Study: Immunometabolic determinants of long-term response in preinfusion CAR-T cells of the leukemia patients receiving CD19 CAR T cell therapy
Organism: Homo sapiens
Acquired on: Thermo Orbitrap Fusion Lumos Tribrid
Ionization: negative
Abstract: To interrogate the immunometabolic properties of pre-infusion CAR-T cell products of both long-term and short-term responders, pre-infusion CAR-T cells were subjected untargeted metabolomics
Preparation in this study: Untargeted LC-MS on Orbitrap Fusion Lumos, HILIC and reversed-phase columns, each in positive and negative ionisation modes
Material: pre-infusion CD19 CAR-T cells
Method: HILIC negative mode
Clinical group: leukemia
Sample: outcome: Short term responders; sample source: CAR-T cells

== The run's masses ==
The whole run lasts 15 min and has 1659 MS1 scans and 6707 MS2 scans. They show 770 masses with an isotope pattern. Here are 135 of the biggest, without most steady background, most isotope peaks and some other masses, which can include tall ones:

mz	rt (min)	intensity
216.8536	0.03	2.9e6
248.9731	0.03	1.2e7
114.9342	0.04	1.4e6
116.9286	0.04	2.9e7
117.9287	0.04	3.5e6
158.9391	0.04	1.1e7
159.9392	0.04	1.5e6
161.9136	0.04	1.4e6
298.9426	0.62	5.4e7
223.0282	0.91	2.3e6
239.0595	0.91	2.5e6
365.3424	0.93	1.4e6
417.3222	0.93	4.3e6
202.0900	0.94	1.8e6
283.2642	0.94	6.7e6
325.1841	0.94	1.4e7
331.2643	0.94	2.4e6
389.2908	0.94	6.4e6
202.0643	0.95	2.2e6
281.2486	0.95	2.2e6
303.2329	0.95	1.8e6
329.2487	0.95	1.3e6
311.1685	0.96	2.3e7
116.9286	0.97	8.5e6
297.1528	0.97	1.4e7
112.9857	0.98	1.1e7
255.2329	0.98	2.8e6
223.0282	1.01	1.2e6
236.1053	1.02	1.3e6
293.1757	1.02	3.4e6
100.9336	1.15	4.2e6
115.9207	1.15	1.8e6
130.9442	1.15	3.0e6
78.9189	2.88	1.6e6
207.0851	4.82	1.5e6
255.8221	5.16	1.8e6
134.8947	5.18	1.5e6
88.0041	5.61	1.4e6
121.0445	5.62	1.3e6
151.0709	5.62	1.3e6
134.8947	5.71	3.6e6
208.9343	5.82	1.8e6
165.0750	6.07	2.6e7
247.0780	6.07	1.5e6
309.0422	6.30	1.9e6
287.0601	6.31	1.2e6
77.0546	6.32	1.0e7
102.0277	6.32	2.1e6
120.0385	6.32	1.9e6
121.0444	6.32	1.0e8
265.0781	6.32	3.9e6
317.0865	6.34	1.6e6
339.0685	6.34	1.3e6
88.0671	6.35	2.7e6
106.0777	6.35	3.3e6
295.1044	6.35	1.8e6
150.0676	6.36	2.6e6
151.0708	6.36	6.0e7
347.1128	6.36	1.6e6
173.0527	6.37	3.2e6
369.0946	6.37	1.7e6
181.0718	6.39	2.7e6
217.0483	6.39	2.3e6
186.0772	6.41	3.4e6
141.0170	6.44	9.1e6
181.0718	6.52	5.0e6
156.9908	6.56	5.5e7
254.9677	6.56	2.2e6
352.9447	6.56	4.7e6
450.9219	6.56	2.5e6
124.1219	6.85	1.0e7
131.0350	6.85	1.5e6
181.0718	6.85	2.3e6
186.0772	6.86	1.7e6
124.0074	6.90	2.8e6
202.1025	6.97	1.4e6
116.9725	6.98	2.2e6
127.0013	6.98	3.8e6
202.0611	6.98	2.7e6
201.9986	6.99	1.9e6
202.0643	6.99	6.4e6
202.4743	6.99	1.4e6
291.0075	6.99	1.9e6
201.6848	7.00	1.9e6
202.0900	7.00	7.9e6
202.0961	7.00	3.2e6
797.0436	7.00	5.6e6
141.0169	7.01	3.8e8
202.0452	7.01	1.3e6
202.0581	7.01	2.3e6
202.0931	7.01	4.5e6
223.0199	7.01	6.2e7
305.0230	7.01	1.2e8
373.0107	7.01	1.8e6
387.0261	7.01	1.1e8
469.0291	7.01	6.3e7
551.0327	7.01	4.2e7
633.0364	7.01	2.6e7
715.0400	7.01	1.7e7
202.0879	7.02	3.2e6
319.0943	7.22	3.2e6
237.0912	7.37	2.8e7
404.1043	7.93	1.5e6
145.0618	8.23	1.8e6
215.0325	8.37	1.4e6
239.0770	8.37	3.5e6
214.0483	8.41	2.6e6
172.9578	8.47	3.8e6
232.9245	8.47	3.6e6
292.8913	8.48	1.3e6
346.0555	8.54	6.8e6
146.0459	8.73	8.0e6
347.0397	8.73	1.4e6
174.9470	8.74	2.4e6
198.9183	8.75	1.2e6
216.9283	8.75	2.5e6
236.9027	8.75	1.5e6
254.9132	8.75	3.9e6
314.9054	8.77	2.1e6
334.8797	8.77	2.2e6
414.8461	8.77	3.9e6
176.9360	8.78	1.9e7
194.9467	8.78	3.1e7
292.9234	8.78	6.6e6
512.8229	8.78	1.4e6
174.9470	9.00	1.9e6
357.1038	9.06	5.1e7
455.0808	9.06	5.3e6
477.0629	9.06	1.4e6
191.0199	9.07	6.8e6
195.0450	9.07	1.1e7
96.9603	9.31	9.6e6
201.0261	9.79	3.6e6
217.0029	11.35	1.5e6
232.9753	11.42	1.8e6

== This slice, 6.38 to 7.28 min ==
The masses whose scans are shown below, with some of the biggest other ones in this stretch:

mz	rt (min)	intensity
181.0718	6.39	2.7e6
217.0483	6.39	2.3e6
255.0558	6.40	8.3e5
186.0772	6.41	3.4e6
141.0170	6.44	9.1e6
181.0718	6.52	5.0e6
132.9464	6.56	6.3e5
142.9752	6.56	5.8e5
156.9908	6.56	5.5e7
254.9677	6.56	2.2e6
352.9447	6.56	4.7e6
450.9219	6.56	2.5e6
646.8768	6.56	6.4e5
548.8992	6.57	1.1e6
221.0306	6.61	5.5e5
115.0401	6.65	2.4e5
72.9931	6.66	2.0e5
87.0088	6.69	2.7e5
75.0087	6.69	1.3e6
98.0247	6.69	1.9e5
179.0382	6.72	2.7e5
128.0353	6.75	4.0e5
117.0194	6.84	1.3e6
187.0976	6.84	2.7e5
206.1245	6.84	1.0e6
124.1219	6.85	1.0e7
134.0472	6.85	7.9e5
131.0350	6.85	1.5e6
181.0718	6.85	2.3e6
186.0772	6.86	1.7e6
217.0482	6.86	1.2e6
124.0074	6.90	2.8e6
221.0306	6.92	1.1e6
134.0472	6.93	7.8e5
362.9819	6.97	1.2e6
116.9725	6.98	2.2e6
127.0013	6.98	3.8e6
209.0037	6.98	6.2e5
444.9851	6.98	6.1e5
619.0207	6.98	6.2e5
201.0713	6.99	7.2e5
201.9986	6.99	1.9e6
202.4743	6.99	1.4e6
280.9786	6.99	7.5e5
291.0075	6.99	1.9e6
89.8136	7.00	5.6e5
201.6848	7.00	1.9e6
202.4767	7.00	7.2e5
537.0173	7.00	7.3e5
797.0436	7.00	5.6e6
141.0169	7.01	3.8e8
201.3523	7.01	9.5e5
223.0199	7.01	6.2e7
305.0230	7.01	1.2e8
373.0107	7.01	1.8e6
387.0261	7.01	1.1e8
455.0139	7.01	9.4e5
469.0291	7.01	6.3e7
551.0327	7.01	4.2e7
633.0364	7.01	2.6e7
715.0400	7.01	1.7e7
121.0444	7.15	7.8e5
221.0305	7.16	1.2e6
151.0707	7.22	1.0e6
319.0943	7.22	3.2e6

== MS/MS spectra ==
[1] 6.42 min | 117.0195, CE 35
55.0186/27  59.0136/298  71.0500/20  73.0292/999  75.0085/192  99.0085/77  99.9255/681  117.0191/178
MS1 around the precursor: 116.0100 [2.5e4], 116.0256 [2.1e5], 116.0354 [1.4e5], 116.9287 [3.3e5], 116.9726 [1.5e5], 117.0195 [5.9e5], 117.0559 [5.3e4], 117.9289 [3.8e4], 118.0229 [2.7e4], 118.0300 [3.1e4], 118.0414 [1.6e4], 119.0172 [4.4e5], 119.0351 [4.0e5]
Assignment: Neutral losses: C2H2O to 75.0085, CO2 to 73.0292. Assigned ions: 99.0085 C4H3O3-, 75.0085 C2H3O3-, 73.0292 C3H5O2-, 59.0136 C2H3O2-. [M-H]- of C4H6O4; best candidate, uncertain: Succinic acid, O=C(O)CCC(=O)O. (p = 0.63).
Candidates for C4H6O4 [M-H]-, with the chance of each:
Succinic acid, O=C(O)CCC(=O)O: 63%
none of these: 37%

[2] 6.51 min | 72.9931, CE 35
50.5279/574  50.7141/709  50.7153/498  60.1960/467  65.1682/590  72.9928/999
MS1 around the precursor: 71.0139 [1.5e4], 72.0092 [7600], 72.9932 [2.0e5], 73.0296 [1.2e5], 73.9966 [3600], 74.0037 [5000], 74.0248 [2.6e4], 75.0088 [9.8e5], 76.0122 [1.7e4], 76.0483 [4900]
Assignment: Ion formula C2HO3-; adduct and structure open. May be an in-source fragment. Much of the strong signal is not assigned to this ion.

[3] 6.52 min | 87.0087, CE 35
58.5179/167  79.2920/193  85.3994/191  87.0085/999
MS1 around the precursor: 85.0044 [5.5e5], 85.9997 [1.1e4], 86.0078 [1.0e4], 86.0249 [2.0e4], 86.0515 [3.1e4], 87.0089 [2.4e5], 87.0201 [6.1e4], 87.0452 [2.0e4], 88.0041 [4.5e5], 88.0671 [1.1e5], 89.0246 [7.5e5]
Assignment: Ion formula C3H3O3-; adduct and structure open. This scan alone may not settle the call.

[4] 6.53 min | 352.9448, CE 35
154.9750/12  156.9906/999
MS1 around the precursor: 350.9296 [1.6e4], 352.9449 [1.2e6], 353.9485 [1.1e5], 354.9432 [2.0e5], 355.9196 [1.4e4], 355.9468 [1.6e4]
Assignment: Reads as salt cluster ion (C6H12O10PK2-). This scan alone may not settle the call. (p = 0.91)

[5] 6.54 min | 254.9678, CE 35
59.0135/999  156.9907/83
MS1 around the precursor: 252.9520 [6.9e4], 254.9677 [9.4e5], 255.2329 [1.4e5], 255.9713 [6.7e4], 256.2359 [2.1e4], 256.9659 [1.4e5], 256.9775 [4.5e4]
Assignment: Reads as salt cluster ion (C6H9O6K2-). (p = 0.97)

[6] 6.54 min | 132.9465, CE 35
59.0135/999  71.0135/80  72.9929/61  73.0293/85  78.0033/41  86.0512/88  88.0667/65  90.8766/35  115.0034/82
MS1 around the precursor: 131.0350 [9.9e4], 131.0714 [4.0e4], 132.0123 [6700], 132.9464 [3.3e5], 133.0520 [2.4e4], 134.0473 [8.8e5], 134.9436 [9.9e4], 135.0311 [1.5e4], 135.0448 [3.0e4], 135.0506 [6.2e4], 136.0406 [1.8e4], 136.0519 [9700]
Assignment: Unassigned.

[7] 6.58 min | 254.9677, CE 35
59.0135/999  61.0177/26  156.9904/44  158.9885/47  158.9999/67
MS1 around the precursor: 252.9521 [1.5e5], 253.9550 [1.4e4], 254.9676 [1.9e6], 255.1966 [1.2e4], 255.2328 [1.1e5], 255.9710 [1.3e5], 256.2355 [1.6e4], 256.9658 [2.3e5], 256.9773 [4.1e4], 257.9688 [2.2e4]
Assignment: Reads as salt cluster ion (C6H9O6K2-). (p = 0.97)

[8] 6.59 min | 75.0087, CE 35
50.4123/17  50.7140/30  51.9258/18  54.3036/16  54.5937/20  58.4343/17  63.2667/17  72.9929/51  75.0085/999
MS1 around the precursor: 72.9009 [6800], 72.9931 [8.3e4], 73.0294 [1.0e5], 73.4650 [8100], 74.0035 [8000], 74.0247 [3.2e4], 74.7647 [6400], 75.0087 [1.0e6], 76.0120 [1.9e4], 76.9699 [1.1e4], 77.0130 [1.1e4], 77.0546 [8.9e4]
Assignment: Tentative composition C2H3O3-.

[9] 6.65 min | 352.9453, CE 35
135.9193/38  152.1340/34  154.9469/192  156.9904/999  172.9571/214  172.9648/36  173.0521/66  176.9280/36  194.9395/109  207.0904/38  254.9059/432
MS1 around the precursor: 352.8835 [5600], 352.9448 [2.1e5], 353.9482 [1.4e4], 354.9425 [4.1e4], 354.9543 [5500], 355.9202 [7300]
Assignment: Reads as salt cluster ion (C6H12O10PK2-). (p = 0.93)

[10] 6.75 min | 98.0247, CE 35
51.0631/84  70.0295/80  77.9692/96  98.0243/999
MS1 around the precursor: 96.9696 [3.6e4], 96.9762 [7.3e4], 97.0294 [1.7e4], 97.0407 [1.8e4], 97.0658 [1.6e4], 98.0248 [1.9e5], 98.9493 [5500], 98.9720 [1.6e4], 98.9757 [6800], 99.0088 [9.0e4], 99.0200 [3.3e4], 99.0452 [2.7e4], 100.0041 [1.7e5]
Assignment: Neutral losses: CO to 70.0295. C4H4NO2-; most likely C4H5NO2 as [M-H]-. No structure assigned.

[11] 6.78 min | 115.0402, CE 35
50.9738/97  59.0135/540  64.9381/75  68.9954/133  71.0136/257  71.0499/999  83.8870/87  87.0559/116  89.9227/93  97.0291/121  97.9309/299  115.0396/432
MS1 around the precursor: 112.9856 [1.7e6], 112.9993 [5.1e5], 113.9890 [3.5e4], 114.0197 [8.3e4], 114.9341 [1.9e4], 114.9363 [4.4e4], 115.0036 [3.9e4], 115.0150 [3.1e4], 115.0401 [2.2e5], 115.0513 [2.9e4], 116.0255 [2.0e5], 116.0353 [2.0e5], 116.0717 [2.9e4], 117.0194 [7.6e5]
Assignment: Assigned product ions: 97.0291 C5H5O2-, 71.0499 C4H7O-, 71.0136 C3H3O2-, 59.0135 C2H3O2-. Ion formula C5H7O3-; adduct and structure open. (p = 1.00)

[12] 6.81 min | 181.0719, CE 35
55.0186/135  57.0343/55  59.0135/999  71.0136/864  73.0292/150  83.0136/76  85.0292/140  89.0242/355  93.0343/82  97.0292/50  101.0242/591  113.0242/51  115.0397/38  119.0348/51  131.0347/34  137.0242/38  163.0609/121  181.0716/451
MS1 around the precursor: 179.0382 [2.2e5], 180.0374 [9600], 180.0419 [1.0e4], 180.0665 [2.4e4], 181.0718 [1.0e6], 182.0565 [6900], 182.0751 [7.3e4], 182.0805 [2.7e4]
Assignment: Fragment formulas: 101.0242 C4H5O3-, 89.0242 C3H5O3-, 71.0136 C3H3O2-, 59.0135 C2H3O2-. [M-H]- of C6H14O6. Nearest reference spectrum Mannitol, OCC(O)C(O)C(O)C(O)CO; the fit is partial, so an isomer is as likely. Compound class: Organic oxygen compounds / Organooxygen compounds.

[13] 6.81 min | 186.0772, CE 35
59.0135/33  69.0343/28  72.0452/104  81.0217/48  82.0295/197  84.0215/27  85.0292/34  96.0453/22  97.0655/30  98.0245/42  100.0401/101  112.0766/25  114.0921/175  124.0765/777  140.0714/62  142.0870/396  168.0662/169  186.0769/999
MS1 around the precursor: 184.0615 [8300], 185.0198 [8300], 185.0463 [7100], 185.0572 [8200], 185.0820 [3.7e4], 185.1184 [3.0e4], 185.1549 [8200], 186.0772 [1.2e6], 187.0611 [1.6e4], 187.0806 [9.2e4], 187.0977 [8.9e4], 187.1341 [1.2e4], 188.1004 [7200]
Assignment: Ion formula C8H12NO4-; adduct and structure open. (p = 1.00)

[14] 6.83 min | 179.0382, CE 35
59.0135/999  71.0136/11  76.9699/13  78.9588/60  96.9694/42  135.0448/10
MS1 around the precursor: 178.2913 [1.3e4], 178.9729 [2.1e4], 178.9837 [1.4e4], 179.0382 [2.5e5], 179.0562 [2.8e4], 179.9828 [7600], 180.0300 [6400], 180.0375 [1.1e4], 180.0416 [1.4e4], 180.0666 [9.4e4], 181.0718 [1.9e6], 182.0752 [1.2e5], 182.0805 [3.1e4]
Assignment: Tentative composition C6H11O4S-. (p = 0.54)

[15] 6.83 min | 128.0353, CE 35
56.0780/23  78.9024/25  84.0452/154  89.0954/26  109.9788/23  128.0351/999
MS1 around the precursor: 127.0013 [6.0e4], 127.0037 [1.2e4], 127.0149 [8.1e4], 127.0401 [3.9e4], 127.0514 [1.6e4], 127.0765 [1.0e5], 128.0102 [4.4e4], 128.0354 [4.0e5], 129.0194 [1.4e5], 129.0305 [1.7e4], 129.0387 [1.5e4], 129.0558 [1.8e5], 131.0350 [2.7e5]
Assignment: Ion formula C5H6NO3-; adduct and structure open. (p = 0.98)

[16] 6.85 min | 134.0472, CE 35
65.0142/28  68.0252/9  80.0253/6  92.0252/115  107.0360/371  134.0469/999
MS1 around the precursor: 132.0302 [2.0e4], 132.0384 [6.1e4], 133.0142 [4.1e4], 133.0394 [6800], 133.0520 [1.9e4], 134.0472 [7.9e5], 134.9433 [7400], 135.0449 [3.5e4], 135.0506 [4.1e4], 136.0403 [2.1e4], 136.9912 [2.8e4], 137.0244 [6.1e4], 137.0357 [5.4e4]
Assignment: [M-H]- of Adenine (C5H5N5); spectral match. c1nc(N)c2nc[nH]c2n1. Compound class: Imidazopyrimidines.

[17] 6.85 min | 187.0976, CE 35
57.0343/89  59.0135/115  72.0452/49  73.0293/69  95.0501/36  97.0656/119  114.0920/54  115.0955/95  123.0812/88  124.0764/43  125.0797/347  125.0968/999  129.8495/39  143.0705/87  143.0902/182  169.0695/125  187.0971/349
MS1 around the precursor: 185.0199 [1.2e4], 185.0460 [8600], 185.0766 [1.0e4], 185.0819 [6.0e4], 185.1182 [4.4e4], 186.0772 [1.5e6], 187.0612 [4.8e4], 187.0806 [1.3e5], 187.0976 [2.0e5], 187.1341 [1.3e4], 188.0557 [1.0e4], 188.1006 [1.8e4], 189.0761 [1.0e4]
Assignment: C9H15O4-; most likely C9H16O4 as [M-H]-. No structure assigned. (p = 0.93).
Candidates for C9H16O4 [M-H]-, with the chance of each:
Azelaic acid, O=C(O)CCCCCCCC(=O)O: 39%
none of these: 61%

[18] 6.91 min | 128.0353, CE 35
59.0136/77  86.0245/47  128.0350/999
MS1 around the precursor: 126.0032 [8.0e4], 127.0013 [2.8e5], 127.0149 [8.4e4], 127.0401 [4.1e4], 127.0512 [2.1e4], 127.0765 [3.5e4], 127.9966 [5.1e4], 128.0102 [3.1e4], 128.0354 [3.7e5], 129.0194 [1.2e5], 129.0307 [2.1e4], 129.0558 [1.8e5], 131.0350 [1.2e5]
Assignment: Ion formula C5H6NO3-; adduct and structure open. (p = 0.99)

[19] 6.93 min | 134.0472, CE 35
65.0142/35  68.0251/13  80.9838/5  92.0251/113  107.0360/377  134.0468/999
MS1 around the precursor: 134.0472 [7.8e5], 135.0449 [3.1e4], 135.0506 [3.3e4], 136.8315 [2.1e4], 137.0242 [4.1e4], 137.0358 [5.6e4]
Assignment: Best structure, with high confidence: Adenine, Nc1nc[nH]c2ncnc1-2 (C5H5N5, [M-H]-). (p = 0.95).
Candidates for C5H5N5 [M-H]-, with the chance of each:
Adenine, Nc1nc[nH]c2ncnc1-2: 95%
none of these: 5%

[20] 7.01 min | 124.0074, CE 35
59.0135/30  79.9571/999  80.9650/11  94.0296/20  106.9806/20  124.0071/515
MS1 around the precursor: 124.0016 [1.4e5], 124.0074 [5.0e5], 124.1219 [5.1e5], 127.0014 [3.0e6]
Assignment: Best structure, with high confidence: Taurine, NCCS(=O)(=O)O (C2H7NO3S, [M-H]-). (p = 0.97). Class: Organic sulfonic acids and derivatives.
Candidates for C2H7NO3S [M-H]-, with the chance of each:
Taurine, NCCS(=O)(=O)O: 97%
none of these: 3%

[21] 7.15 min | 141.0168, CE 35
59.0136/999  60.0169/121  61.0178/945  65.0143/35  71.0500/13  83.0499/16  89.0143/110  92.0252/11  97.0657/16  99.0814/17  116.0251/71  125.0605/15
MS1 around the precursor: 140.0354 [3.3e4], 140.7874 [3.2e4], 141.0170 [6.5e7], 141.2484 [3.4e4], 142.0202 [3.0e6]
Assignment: Ion formula C4H6NaO4-; adduct and structure open. Another ion of the same compound would help confirm this. Much of the strong signal is not assigned to this ion.

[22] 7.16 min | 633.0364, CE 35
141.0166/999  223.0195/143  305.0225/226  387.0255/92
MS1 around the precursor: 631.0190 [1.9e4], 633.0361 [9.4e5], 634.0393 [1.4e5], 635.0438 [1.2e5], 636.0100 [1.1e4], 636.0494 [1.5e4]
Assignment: Reads as salt cluster ion (C16H24O16Na7-). (p = 0.91)

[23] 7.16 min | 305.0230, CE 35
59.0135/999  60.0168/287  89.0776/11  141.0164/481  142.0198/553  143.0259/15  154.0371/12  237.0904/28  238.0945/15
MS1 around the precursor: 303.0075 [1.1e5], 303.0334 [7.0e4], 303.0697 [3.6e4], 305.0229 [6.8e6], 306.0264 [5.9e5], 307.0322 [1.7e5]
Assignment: Reads as salt cluster ion (C8H12O8Na3-). (p = 0.97)

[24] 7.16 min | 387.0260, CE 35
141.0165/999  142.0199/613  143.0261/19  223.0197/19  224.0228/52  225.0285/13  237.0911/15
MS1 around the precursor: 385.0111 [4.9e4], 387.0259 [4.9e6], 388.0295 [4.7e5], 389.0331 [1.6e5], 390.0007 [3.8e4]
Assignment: Reads as salt cluster ion (C10H15O10Na4-). (p = 0.82)

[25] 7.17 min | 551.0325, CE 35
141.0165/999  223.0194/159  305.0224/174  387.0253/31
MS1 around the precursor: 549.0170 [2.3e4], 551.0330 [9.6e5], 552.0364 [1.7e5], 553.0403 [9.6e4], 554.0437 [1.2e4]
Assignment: Reads as salt cluster ion (C14H21O14Na6-). (p = 0.94)

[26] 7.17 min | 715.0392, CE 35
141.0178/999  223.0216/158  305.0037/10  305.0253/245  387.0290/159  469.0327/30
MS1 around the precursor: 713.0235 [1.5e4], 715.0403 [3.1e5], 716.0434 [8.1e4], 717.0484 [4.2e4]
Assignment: Reads as salt cluster ion (C18H27O18Na8-). (p = 0.56)

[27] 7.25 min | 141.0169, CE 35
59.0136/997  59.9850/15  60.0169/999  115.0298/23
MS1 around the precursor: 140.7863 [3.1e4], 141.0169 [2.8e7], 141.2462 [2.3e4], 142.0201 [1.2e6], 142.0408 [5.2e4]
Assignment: Ion formula C4H6NaO4-; adduct and structure open. Another ion of the same compound would help confirm this. Much of the strong signal is not assigned to this ion.

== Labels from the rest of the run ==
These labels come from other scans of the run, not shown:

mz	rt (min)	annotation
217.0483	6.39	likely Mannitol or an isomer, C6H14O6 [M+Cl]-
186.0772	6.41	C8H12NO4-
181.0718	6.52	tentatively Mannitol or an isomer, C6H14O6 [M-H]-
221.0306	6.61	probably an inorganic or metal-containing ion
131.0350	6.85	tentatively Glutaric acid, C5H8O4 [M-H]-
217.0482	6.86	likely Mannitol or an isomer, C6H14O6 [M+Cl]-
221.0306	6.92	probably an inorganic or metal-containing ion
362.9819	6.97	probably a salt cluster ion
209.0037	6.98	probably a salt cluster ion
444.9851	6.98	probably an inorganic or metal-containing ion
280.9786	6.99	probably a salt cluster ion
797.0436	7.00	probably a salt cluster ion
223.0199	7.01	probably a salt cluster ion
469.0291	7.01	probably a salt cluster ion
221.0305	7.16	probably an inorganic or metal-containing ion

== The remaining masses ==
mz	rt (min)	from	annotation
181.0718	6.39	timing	probably [M-H]- of the molecule that gives 217.0483 (likely Mannitol or an isomer)
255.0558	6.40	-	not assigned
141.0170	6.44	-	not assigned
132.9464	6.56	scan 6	not assigned
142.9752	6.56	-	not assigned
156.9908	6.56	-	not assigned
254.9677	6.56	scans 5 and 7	probably a salt cluster ion
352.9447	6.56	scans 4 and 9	probably a salt cluster ion
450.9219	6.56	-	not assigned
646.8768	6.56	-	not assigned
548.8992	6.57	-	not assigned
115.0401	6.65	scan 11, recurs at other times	C5H7O3- (perhaps background, or a peak's tail)
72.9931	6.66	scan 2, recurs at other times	probably C2HO3- (the spectrum may be mixed) (perhaps background, or a peak's tail)
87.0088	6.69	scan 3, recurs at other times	probably C3H3O3- (perhaps background, or a peak's tail)
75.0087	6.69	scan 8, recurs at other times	tentatively C2H3O3- (perhaps background, or a peak's tail)
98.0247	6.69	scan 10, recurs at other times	probably C4H5NO2 [M-H]- (perhaps background, or a peak's tail)
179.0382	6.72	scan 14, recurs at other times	tentatively C6H11O4S- (perhaps background, or a peak's tail)
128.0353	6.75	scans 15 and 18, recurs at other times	C5H6NO3- (perhaps background, or a peak's tail)
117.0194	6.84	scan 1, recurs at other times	tentatively Succinic acid, C4H6O4 [M-H]- (perhaps background, or a peak's tail)
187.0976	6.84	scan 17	probably C9H16O4 [M-H]-
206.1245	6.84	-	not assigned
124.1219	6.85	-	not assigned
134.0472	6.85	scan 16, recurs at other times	putatively Adenine, C5H5N5 [M-H]- (perhaps background, or a peak's tail)
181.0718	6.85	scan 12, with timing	probably [M-H]- of the molecule that gives 217.0482 (likely Mannitol or an isomer)
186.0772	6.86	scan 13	C8H12NO4-
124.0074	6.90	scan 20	Taurine, C2H7NO3S [M-H]-
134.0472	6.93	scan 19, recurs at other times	Adenine, C5H5N5 [M-H]- (perhaps background, or a peak's tail)
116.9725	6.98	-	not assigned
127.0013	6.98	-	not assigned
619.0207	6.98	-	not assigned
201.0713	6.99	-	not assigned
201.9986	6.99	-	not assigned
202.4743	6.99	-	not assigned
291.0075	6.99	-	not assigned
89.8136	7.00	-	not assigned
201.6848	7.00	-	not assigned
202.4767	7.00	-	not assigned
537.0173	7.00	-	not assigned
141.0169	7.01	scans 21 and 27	probably C4H6NaO4- (the spectrum may be mixed)
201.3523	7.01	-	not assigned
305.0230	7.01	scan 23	probably a salt cluster ion
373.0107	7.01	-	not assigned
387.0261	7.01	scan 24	probably a salt cluster ion
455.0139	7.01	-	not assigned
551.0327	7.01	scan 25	probably a salt cluster ion
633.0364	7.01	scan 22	probably a salt cluster ion
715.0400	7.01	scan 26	probably a salt cluster ion
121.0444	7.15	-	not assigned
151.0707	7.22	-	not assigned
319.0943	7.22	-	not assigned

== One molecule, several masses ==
- At 6.39 min, 2 masses probably come from one molecule, likely Mannitol or an isomer (C6H14O6): 217.0483 [M+Cl]- and 181.0718 [M-H]-.
- At 6.86 min, 2 masses probably come from one molecule, likely Mannitol or an isomer (C6H14O6): 217.0482 [M+Cl]- and 181.0718 [M-H]-.